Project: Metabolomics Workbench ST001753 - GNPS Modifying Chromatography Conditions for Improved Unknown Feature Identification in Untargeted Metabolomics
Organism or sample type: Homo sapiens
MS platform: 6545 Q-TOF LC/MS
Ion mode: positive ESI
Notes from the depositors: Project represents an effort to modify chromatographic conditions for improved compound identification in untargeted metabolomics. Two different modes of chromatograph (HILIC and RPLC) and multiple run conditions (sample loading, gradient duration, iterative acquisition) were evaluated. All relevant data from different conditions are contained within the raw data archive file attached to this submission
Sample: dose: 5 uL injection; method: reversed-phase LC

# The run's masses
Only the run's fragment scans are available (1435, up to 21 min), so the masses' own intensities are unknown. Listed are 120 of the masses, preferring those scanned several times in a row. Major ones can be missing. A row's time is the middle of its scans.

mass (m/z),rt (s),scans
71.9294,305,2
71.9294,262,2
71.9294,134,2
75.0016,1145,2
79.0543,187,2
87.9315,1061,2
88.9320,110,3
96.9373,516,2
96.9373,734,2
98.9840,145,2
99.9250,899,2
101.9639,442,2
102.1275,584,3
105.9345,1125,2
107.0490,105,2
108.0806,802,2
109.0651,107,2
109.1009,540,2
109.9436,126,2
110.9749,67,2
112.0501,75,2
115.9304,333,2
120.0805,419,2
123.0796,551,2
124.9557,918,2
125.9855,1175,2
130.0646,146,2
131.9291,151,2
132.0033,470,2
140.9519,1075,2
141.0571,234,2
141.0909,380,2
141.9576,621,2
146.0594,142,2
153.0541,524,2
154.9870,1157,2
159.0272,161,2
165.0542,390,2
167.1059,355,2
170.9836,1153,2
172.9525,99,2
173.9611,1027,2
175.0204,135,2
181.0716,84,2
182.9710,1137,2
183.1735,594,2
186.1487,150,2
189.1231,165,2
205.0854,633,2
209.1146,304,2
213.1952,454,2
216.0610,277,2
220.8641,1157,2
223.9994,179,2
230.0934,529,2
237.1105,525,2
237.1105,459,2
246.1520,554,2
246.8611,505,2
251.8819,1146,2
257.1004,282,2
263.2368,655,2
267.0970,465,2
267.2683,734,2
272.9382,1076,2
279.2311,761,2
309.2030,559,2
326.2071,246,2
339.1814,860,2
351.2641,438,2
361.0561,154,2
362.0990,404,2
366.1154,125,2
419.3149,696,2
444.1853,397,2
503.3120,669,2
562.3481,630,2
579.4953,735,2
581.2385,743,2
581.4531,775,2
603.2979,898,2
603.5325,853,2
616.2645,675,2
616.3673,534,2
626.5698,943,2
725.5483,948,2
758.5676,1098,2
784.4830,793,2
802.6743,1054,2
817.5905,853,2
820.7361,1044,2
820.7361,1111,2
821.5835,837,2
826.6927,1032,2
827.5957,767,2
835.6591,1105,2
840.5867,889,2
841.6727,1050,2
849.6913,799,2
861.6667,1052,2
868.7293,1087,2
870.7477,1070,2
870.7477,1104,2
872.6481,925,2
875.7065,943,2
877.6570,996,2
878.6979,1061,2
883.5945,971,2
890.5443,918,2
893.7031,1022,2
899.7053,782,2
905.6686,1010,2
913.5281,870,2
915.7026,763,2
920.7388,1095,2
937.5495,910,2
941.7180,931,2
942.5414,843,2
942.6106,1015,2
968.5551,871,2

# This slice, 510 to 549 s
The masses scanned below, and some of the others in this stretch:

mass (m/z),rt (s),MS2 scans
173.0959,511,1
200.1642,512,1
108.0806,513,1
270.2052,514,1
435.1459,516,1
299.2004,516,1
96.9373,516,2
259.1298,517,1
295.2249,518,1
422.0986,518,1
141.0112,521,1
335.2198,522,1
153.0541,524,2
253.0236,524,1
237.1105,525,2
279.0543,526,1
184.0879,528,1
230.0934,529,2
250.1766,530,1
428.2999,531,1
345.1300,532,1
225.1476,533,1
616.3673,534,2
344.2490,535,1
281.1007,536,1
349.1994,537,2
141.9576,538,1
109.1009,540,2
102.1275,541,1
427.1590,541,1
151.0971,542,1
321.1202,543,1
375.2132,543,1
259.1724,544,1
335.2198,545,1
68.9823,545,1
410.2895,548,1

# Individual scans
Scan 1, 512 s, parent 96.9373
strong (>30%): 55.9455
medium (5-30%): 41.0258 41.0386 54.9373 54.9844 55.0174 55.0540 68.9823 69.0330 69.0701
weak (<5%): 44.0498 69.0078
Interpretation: Reads as inorganic or metal-containing ion.

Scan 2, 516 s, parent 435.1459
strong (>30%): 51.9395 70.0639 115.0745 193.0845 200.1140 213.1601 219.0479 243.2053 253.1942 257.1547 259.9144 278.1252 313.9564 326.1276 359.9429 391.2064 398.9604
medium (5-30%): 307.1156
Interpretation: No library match. No formula scored well. Fragments with one fitting formula: 70.0639 C4H8N+.

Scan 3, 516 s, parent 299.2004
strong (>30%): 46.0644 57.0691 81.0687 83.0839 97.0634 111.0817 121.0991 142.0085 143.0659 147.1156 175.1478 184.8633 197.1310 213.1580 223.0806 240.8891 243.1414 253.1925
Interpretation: Ion formula probably C20H27O2+.

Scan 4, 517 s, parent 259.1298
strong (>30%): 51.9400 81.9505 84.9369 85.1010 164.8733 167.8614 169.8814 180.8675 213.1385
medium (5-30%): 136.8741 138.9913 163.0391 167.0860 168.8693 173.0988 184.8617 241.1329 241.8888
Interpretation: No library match. No formula scored well. Fragments with one fitting formula: 85.1010 C6H13+.

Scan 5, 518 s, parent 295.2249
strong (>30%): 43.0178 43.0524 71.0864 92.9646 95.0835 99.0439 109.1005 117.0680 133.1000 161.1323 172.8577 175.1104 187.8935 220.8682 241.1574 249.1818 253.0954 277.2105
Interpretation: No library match. No formula scored well. Precursor loses C2H6O to 249.1818. Fragments with one fitting formula: 161.1323 C12H17+, 109.1005 C8H13+, 71.0864 C5H11+, 43.0178 C2H3O+.

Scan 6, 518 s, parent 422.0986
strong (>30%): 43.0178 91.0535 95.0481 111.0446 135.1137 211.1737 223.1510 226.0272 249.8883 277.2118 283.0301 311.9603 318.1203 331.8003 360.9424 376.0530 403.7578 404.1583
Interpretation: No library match. No formula scored well. Fragments with one fitting formula: 111.0446 C6H7O2+, 43.0178 C2H3O+.

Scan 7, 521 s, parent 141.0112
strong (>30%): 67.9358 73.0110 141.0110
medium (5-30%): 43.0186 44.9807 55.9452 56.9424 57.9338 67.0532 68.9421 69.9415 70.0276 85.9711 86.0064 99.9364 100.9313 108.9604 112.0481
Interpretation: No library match. No formula scored well.

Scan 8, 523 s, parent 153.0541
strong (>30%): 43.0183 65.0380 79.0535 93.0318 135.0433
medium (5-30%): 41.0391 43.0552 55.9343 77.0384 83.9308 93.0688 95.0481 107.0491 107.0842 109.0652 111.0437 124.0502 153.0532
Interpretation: Likely formula C8H8O3 ([M+H]+, ion C8H9O3+).
Assigned peaks: m/z 41.0391 C3H5+; m/z 43.0183 C2H3O+; m/z 65.0380 C5H5+; m/z 77.0384 C6H5+; m/z 79.0535 C6H7+; m/z 95.0481 C6H7O+; m/z 107.0491 C7H7O+; m/z 109.0652 C7H9O+; m/z 111.0437 C6H7O2+; m/z 135.0433 C8H7O2+; m/z 153.0532 C8H9O3+ precursor
Ranked candidates for C8H8O3 [M+H]+: 2',3'-Dihydroxyacetophenone, CC(=O)c1cccc(O)c1O 0.22; 3',4'-Dihydroxyacetophenone, CC(=O)c1ccc(O)c(O)c1 0.09; none of these 0.69

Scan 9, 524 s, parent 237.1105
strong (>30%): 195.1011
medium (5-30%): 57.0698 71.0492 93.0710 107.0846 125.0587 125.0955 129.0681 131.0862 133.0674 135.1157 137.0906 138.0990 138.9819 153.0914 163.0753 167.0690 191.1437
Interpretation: Ion formula probably C13H17O4+. This spectrum alone may not be enough to confirm it.
Assigned peaks: m/z 57.0698 C4H9+; m/z 71.0492 C4H7O+; m/z 107.0846 C8H11+; m/z 125.0587 C7H9O2+; m/z 125.0955 C8H13O+; m/z 131.0862 C10H11+; m/z 135.1157 C10H15+; m/z 153.0914 C9H13O2+; m/z 163.0753 C10H11O2+; m/z 167.0690 C9H11O3+; m/z 195.1011 C11H15O3+

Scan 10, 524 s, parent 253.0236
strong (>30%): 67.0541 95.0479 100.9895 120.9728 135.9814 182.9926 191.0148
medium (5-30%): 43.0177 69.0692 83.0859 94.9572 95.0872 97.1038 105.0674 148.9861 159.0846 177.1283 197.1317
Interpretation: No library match. No formula scored well. Fragments with one fitting formula: 43.0177 C2H3O+.

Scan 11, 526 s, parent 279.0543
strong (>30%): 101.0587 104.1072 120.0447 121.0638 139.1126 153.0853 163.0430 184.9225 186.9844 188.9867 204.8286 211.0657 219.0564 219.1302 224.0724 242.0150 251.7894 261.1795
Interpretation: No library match. No formula scored well. Fragments with one fitting formula: 139.1126 C9H15O+.

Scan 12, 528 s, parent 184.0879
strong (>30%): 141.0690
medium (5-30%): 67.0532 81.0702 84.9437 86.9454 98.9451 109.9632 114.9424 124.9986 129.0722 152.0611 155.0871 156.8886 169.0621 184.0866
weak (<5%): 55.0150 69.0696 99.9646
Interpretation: Likely formula C11H9N3 ([M+H]+, ion C11H10N3+).

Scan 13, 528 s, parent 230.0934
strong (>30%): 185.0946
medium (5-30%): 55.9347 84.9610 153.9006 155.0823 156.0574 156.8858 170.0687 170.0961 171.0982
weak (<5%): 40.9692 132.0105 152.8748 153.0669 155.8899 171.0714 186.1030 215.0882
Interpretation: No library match. Tentative formulas, best first: C12H12N3O2+, score 0.22.

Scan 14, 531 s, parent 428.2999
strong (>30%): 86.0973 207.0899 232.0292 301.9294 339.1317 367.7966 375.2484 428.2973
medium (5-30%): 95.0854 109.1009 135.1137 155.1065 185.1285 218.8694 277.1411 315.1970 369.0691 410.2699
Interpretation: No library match. No formula scored well. Fragments with one fitting formula: 109.1009 C8H13+, 95.0854 C7H11+, 86.0973 C5H12N+.

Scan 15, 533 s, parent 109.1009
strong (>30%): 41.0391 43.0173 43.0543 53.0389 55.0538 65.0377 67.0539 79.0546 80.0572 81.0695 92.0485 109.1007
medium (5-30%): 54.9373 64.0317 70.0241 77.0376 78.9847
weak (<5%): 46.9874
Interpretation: Ion formula C8H13+; adduct and structure open.
Assigned peaks: m/z 41.0391 C3H5+; m/z 43.0543 C3H7+; m/z 53.0389 C4H5+; m/z 55.0538 C4H7+; m/z 65.0377 C5H5+; m/z 67.0539 C5H7+; m/z 79.0546 C6H7+; m/z 81.0695 C6H9+; m/z 109.1007 C8H13+ precursor

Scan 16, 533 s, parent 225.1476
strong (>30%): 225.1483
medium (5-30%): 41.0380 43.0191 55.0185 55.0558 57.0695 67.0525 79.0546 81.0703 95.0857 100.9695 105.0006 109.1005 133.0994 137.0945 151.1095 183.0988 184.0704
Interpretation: Ion formula probably C13H21O3+. This spectrum alone may not be enough to confirm it.
Assigned peaks: m/z 41.0380 C3H5+; m/z 55.0185 C3H3O+; m/z 57.0695 C4H9+; m/z 79.0546 C6H7+; m/z 81.0703 C6H9+; m/z 95.0857 C7H11+; m/z 109.1005 C8H13+; m/z 225.1483 C13H21O3+ precursor

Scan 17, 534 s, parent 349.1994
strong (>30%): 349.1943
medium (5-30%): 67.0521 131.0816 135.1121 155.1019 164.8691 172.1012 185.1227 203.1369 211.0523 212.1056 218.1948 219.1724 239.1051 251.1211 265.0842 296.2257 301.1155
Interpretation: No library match. No formula scored well. Fragments with one fitting formula: 135.1121 C5H15N2O2+.

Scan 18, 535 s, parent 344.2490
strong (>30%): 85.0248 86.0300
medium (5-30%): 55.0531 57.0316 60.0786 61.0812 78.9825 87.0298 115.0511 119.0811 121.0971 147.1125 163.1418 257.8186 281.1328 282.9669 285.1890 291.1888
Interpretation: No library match. No formula scored well. Fragments with one fitting formula: 119.0811 C4H11N2O2+, 55.0531 C4H7+.

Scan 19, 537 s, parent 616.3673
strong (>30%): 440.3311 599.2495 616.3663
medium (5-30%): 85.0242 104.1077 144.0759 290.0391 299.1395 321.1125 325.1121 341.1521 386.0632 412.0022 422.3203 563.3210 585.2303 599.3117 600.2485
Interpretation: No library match. No formula scored well. Precursor loses C6H8O6 to 440.3311. Fragments with one fitting formula: 144.0759 C5H10N3O2+, 104.1077 C5H14NO+.

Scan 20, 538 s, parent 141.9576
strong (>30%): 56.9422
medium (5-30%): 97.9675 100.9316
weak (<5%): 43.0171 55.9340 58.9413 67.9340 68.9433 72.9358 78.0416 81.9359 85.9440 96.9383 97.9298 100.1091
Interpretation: Reads as inorganic or metal-containing ion.

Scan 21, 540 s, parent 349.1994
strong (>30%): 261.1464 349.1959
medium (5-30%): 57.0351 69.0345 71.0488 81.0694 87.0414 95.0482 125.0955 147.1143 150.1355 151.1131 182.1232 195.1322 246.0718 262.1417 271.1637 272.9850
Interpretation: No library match. No formula scored well. Fragments with one fitting formula: 81.0694 C6H9+, 69.0345 C4H5O+.

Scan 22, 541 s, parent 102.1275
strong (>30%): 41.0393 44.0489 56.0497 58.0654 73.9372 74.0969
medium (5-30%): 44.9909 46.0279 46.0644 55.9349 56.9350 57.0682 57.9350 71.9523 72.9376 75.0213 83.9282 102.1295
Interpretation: Likely formula C6H15N ([M+H]+, ion C6H16N+).
Assigned peaks: m/z 41.0393 C3H5+; m/z 44.0489 C2H6N+; m/z 46.0644 C2H8N+; m/z 58.0654 C3H8N+; m/z 74.0969 C4H12N+
Ranked candidates for C6H15N [M+H]+: Triethylamine, CCN(CC)CC 0.39; hexylamine, CCCCCCN 0.34; N,N-dimethylbutylamine, CCCCN(C)C 0.04; none of these 0.23

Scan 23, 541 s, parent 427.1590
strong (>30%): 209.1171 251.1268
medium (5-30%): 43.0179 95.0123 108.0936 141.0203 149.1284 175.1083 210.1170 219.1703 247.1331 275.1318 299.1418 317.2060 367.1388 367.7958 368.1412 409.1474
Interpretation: Ion formula probably C20H27O10+.
Assigned peaks: m/z 43.0179 C2H3O+; m/z 95.0123 C5H3O2+; m/z 209.1171 C12H17O3+; m/z 247.1331 C15H19O3+; m/z 251.1268 C14H19O4+; m/z 367.1388 C18H23O8+; m/z 409.1474 C20H25O9+

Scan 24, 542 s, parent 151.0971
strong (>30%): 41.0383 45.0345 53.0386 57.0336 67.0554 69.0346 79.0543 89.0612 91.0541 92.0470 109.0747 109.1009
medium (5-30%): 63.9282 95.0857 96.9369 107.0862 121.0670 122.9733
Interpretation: Ion formula probably C6H15O4+.

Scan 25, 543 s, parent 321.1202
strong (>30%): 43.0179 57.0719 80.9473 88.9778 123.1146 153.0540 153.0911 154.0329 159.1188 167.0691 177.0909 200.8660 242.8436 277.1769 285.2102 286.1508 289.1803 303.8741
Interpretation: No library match. No formula scored well. Fragments with one fitting formula: 43.0179 C2H3O+.

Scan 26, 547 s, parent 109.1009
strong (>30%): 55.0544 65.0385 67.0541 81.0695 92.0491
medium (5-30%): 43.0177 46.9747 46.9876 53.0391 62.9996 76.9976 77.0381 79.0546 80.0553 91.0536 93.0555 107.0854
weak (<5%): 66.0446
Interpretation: Ion formula C8H13+; adduct and structure open.
Assigned peaks: m/z 53.0391 C4H5+; m/z 55.0544 C4H7+; m/z 65.0385 C5H5+; m/z 67.0541 C5H7+; m/z 79.0546 C6H7+; m/z 81.0695 C6H9+

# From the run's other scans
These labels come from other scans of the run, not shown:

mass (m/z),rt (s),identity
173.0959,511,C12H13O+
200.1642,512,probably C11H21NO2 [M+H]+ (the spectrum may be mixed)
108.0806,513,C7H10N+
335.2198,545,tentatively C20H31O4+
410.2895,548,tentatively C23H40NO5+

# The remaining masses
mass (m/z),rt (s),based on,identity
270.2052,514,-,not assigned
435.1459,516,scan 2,not assigned
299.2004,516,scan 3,tentatively C20H27O2+
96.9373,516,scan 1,probably an inorganic or metal-containing ion
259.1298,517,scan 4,not assigned
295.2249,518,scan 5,not assigned
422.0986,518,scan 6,not assigned
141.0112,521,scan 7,not assigned
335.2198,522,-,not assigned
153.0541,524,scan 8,probably C8H8O3 [M+H]+
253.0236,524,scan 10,not assigned
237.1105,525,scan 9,tentatively C13H17O4+
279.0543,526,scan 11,not assigned
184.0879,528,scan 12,probably C11H9N3 [M+H]+
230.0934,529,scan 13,not assigned
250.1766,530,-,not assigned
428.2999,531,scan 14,not assigned
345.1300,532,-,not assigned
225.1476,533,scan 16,tentatively C13H21O3+
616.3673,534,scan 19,not assigned
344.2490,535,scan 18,not assigned
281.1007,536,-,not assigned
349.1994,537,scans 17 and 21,not assigned
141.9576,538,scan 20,probably an inorganic or metal-containing ion
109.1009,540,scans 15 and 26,C8H13+
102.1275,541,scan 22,probably C6H15N [M+H]+
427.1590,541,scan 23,tentatively C20H27O10+
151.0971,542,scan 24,tentatively C6H15O4+
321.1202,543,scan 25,not assigned
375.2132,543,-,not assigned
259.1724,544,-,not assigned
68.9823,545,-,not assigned